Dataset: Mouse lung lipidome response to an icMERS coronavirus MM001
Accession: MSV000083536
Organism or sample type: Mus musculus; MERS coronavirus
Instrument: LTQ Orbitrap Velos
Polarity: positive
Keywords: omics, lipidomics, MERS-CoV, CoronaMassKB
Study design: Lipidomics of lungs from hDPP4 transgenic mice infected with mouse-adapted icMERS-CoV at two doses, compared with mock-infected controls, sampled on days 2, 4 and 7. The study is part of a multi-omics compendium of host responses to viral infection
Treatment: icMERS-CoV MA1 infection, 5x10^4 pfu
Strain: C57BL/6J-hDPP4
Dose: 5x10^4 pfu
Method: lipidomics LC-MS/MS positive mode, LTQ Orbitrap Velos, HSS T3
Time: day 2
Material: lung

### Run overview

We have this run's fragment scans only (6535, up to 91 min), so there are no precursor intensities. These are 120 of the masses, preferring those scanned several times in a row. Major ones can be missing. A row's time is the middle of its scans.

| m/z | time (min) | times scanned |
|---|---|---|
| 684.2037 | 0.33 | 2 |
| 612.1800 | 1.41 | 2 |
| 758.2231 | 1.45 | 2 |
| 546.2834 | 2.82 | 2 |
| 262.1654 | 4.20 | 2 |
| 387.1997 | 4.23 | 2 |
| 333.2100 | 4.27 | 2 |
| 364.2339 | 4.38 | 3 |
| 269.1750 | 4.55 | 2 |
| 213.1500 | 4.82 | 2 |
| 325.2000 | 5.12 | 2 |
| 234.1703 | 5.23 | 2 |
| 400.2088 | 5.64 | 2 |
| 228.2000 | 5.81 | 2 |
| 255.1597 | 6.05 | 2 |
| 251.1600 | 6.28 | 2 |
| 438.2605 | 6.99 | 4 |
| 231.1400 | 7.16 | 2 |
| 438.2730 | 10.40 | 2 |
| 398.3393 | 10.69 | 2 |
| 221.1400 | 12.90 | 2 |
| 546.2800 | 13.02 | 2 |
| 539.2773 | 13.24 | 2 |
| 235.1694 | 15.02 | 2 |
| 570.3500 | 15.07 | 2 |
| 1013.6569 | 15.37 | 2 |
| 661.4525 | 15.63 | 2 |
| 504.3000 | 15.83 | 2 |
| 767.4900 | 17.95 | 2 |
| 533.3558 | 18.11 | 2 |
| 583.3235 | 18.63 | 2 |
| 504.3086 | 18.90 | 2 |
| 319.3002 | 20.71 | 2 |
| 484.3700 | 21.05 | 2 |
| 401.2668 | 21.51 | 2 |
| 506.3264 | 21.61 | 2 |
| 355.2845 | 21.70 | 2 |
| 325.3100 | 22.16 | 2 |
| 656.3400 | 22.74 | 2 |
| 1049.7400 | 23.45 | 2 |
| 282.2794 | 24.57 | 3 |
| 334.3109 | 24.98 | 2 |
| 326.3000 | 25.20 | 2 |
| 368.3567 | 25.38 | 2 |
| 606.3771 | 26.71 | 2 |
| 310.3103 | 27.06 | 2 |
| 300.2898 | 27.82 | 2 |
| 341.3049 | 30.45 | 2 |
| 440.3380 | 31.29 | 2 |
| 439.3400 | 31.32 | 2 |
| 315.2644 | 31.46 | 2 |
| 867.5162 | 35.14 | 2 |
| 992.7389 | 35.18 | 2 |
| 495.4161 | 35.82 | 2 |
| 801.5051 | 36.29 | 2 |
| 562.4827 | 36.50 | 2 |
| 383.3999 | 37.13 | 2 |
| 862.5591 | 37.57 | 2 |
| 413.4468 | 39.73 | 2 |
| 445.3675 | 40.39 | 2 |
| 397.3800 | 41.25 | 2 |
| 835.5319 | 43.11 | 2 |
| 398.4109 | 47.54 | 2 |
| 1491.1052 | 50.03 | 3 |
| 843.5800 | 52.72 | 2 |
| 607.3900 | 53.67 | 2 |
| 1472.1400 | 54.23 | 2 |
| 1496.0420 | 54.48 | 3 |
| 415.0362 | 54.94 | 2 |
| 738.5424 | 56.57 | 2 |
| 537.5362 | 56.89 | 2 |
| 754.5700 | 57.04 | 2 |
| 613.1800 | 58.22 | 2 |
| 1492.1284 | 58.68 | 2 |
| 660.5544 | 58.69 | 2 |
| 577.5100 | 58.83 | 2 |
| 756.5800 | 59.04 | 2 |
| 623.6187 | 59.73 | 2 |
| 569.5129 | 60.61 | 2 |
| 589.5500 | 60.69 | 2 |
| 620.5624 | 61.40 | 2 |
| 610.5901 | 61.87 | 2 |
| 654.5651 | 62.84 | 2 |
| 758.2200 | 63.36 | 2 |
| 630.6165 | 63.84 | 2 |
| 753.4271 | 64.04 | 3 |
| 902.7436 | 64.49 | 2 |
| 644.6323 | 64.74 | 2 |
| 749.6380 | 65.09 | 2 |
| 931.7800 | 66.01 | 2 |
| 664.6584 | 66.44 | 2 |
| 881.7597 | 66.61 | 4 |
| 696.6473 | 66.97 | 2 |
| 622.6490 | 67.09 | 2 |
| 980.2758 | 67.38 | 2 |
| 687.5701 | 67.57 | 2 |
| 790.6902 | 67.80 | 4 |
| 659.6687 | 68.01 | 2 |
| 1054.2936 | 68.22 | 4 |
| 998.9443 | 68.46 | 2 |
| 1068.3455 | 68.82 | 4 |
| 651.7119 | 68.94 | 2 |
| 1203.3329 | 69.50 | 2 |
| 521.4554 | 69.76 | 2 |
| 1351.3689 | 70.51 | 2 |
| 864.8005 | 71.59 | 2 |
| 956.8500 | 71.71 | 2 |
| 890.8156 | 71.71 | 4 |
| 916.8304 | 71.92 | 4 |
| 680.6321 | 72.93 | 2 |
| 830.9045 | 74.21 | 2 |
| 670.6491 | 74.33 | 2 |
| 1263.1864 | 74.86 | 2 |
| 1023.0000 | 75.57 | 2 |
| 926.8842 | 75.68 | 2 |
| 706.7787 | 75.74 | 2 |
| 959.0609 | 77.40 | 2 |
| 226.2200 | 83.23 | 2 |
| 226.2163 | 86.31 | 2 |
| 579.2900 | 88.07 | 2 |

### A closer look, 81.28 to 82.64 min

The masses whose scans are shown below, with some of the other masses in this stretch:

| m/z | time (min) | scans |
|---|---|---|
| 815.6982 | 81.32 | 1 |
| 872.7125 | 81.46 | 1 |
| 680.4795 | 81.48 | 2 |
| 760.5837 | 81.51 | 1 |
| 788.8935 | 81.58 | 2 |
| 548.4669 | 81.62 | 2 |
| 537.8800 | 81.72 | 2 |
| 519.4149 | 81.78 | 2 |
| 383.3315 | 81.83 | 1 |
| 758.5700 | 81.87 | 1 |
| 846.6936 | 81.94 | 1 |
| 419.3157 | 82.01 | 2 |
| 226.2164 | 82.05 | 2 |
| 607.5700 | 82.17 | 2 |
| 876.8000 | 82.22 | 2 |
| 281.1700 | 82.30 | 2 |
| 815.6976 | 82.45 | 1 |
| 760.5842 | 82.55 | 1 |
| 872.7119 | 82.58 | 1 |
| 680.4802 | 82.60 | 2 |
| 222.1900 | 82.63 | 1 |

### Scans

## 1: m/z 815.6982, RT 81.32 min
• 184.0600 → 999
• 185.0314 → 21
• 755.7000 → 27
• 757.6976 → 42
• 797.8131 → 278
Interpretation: Best ion formula, uncertain: C47H96N2O6P+.

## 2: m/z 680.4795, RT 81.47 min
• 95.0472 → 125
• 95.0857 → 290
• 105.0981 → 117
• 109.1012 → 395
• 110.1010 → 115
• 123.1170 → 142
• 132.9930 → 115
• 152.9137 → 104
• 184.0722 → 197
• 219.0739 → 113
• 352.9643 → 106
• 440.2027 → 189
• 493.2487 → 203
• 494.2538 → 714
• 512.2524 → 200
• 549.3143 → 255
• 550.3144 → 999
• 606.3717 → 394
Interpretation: Best ion formula, uncertain: C42H67NO4P+. Another ion of the same compound would help confirm this.

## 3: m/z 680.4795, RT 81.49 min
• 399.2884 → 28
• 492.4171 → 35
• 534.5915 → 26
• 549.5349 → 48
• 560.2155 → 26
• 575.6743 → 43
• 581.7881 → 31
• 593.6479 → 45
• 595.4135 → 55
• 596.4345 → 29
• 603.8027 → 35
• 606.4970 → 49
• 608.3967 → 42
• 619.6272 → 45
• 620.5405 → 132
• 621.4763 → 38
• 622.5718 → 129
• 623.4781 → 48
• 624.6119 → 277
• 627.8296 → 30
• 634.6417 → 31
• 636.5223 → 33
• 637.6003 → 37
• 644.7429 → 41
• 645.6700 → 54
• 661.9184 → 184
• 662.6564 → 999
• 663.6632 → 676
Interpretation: Best ion formula, uncertain: C42H67NO4P+. Another ion of the same compound would help confirm this.

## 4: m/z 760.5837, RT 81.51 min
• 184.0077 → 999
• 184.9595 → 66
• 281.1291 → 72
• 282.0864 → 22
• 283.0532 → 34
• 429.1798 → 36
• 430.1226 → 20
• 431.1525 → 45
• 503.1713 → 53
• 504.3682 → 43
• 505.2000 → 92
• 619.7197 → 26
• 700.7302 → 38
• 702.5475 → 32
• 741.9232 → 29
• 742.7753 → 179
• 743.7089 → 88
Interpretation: Best ion formula, uncertain: C42H83NO8P+.

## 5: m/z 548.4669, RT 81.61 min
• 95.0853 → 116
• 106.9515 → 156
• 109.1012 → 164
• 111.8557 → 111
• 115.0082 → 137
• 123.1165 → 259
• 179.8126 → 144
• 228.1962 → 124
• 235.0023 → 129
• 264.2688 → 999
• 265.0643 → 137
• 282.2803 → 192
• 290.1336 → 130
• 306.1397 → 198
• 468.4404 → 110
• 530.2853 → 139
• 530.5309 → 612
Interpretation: Best ion formula, uncertain: C34H62NO4+.

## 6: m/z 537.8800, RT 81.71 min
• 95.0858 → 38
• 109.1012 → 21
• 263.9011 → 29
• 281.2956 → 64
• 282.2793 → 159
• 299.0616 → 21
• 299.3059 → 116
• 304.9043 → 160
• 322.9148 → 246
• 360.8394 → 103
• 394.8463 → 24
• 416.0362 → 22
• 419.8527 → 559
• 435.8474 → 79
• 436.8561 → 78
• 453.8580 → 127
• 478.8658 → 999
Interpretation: Reads as inorganic or metal-containing ion.

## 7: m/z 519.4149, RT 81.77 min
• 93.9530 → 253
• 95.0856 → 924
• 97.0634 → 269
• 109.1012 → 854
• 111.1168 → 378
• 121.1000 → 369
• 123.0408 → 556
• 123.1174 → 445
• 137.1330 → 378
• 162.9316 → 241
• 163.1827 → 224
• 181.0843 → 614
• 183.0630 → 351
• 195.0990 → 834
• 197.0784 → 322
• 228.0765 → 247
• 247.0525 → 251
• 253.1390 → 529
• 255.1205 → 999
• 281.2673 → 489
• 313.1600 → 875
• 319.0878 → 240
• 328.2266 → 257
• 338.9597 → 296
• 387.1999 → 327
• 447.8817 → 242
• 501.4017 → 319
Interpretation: Best ion formula, uncertain: C31H55N2O4+.

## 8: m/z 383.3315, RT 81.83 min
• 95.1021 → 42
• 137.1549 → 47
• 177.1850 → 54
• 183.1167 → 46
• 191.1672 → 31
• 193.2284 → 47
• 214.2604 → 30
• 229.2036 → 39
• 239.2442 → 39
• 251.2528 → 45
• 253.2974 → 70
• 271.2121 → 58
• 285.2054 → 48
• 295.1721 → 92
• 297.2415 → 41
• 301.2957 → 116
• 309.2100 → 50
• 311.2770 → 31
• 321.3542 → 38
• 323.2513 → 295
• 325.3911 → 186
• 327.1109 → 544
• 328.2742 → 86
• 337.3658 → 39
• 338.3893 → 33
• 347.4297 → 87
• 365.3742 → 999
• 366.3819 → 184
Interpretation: Best ion formula, uncertain: C27H43O+. A better scan would help confirm this.

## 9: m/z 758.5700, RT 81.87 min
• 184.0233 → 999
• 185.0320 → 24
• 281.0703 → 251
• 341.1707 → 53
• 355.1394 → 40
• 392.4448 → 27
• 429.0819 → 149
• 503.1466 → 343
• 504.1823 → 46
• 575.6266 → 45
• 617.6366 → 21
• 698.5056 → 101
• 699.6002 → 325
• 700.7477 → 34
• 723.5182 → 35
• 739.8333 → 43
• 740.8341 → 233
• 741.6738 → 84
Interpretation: A weak lead: PC 34:2, C42H80NO8P, [M+H]+.

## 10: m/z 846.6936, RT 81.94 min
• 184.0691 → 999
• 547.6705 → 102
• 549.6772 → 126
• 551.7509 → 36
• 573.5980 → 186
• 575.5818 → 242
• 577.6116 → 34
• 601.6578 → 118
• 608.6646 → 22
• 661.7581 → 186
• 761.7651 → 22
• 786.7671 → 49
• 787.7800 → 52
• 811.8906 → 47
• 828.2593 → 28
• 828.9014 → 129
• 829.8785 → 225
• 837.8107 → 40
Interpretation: Best ion formula, uncertain: C48H97NO8P+.

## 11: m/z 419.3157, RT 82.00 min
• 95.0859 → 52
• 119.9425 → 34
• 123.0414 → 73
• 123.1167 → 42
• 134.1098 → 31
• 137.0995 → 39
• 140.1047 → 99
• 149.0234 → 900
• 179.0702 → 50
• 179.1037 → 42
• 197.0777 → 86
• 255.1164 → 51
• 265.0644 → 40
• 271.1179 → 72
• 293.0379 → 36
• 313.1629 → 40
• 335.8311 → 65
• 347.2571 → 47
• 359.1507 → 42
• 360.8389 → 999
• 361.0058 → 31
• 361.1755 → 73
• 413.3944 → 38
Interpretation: Likely formula C26H42O4 ([M+H]+, ion C26H43O4+).

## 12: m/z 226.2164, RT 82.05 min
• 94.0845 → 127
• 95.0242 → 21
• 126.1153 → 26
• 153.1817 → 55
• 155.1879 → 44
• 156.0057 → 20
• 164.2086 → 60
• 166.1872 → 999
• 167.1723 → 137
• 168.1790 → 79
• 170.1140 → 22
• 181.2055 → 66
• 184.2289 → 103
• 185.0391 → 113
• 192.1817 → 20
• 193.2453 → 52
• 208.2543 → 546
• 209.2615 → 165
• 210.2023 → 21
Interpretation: The ion is C14H28NO+. A better scan would help confirm this. Much of the strong signal is not assigned to this ion.

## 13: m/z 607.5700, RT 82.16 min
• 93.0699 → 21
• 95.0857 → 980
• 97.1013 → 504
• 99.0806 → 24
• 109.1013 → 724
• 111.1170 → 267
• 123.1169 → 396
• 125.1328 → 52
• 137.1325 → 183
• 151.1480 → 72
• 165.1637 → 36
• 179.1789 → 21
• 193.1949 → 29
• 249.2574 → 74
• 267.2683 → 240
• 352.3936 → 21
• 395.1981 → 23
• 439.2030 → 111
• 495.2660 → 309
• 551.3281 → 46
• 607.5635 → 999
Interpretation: The ion is C39H75O4+. Likely class: Glycerolipids.

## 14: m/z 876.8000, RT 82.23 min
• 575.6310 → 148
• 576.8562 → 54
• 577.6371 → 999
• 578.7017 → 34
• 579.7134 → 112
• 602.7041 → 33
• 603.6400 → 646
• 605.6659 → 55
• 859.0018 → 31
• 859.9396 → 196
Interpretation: The ion is C55H106NO6+. A better scan would help confirm this.

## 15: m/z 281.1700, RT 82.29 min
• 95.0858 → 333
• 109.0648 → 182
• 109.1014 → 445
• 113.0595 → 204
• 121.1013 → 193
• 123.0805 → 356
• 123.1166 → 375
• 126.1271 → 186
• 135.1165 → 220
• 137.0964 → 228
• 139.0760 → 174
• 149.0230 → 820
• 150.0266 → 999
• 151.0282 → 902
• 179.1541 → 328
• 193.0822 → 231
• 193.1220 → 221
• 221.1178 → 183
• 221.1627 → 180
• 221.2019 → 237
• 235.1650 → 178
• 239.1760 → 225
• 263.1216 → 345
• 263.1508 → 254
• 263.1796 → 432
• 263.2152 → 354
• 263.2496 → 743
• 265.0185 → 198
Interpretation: Best ion formula, uncertain: C14H26NaO4+. The call may need more than this one scan.

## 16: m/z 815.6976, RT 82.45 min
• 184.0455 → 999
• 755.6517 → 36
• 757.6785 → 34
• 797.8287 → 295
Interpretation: Best ion formula, uncertain: C47H96N2O6P+. Much of the strong signal is not assigned to this ion.

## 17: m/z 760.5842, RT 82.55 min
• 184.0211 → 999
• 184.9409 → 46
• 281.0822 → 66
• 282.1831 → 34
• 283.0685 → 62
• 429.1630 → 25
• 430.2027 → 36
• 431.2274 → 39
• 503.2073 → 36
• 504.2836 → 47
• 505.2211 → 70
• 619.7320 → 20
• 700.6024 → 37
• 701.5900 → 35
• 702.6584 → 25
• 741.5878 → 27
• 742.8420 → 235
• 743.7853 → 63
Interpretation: Best ion formula, uncertain: C42H83NO8P+.

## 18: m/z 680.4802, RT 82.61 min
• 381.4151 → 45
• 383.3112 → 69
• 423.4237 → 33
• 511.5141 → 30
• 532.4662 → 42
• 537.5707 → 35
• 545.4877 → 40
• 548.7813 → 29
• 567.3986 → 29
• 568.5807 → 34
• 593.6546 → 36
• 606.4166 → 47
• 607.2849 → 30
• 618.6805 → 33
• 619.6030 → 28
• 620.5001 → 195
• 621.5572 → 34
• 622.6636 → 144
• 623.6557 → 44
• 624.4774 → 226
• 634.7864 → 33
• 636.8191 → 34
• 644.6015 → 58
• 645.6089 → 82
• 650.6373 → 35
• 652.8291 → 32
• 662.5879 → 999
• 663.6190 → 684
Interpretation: Best ion formula, uncertain: C42H67NO4P+. Another ion of the same compound would help confirm this.

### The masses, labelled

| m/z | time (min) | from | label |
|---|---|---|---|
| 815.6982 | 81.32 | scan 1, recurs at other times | tentatively C47H96N2O6P+ (perhaps background, or a peak's tail) |
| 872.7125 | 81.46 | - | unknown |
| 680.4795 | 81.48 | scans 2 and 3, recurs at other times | tentatively C42H67NO4P+ (perhaps background, or a peak's tail) |
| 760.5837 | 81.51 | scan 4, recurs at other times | tentatively C42H83NO8P+ (perhaps background, or a peak's tail) |
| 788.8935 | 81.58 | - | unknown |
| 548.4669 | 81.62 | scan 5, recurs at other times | tentatively C34H62NO4+ (perhaps background, or a peak's tail) |
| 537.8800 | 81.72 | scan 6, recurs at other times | probably an inorganic or metal-containing ion (perhaps background, or a peak's tail) |
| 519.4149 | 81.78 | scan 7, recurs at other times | tentatively C31H55N2O4+ (perhaps background, or a peak's tail) |
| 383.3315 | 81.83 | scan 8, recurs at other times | tentatively C27H43O+ (perhaps background, or a peak's tail) |
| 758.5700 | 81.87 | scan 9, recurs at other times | tentatively PC 34:2, C42H80NO8P [M+H]+ (perhaps background, or a peak's tail) |
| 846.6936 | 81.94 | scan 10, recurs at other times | tentatively C48H97NO8P+ (perhaps background, or a peak's tail) |
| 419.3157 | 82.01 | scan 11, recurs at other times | probably C26H42O4 [M+H]+ (perhaps background, or a peak's tail) |
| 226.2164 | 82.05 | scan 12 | probably C14H28NO+ (the spectrum may be mixed) |
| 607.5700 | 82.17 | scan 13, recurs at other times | C39H75O4+ (perhaps background, or a peak's tail) |
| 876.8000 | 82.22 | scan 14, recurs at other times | probably C55H106NO6+ (perhaps background, or a peak's tail) |
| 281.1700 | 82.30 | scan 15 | tentatively C14H26NaO4+ |
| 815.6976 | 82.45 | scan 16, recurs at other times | tentatively C47H96N2O6P+ (the spectrum may be mixed) (perhaps background, or a peak's tail) |
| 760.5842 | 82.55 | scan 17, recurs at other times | tentatively C42H83NO8P+ (perhaps background, or a peak's tail) |
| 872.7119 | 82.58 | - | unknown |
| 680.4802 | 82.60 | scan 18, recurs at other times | tentatively C42H67NO4P+ (perhaps background, or a peak's tail) |
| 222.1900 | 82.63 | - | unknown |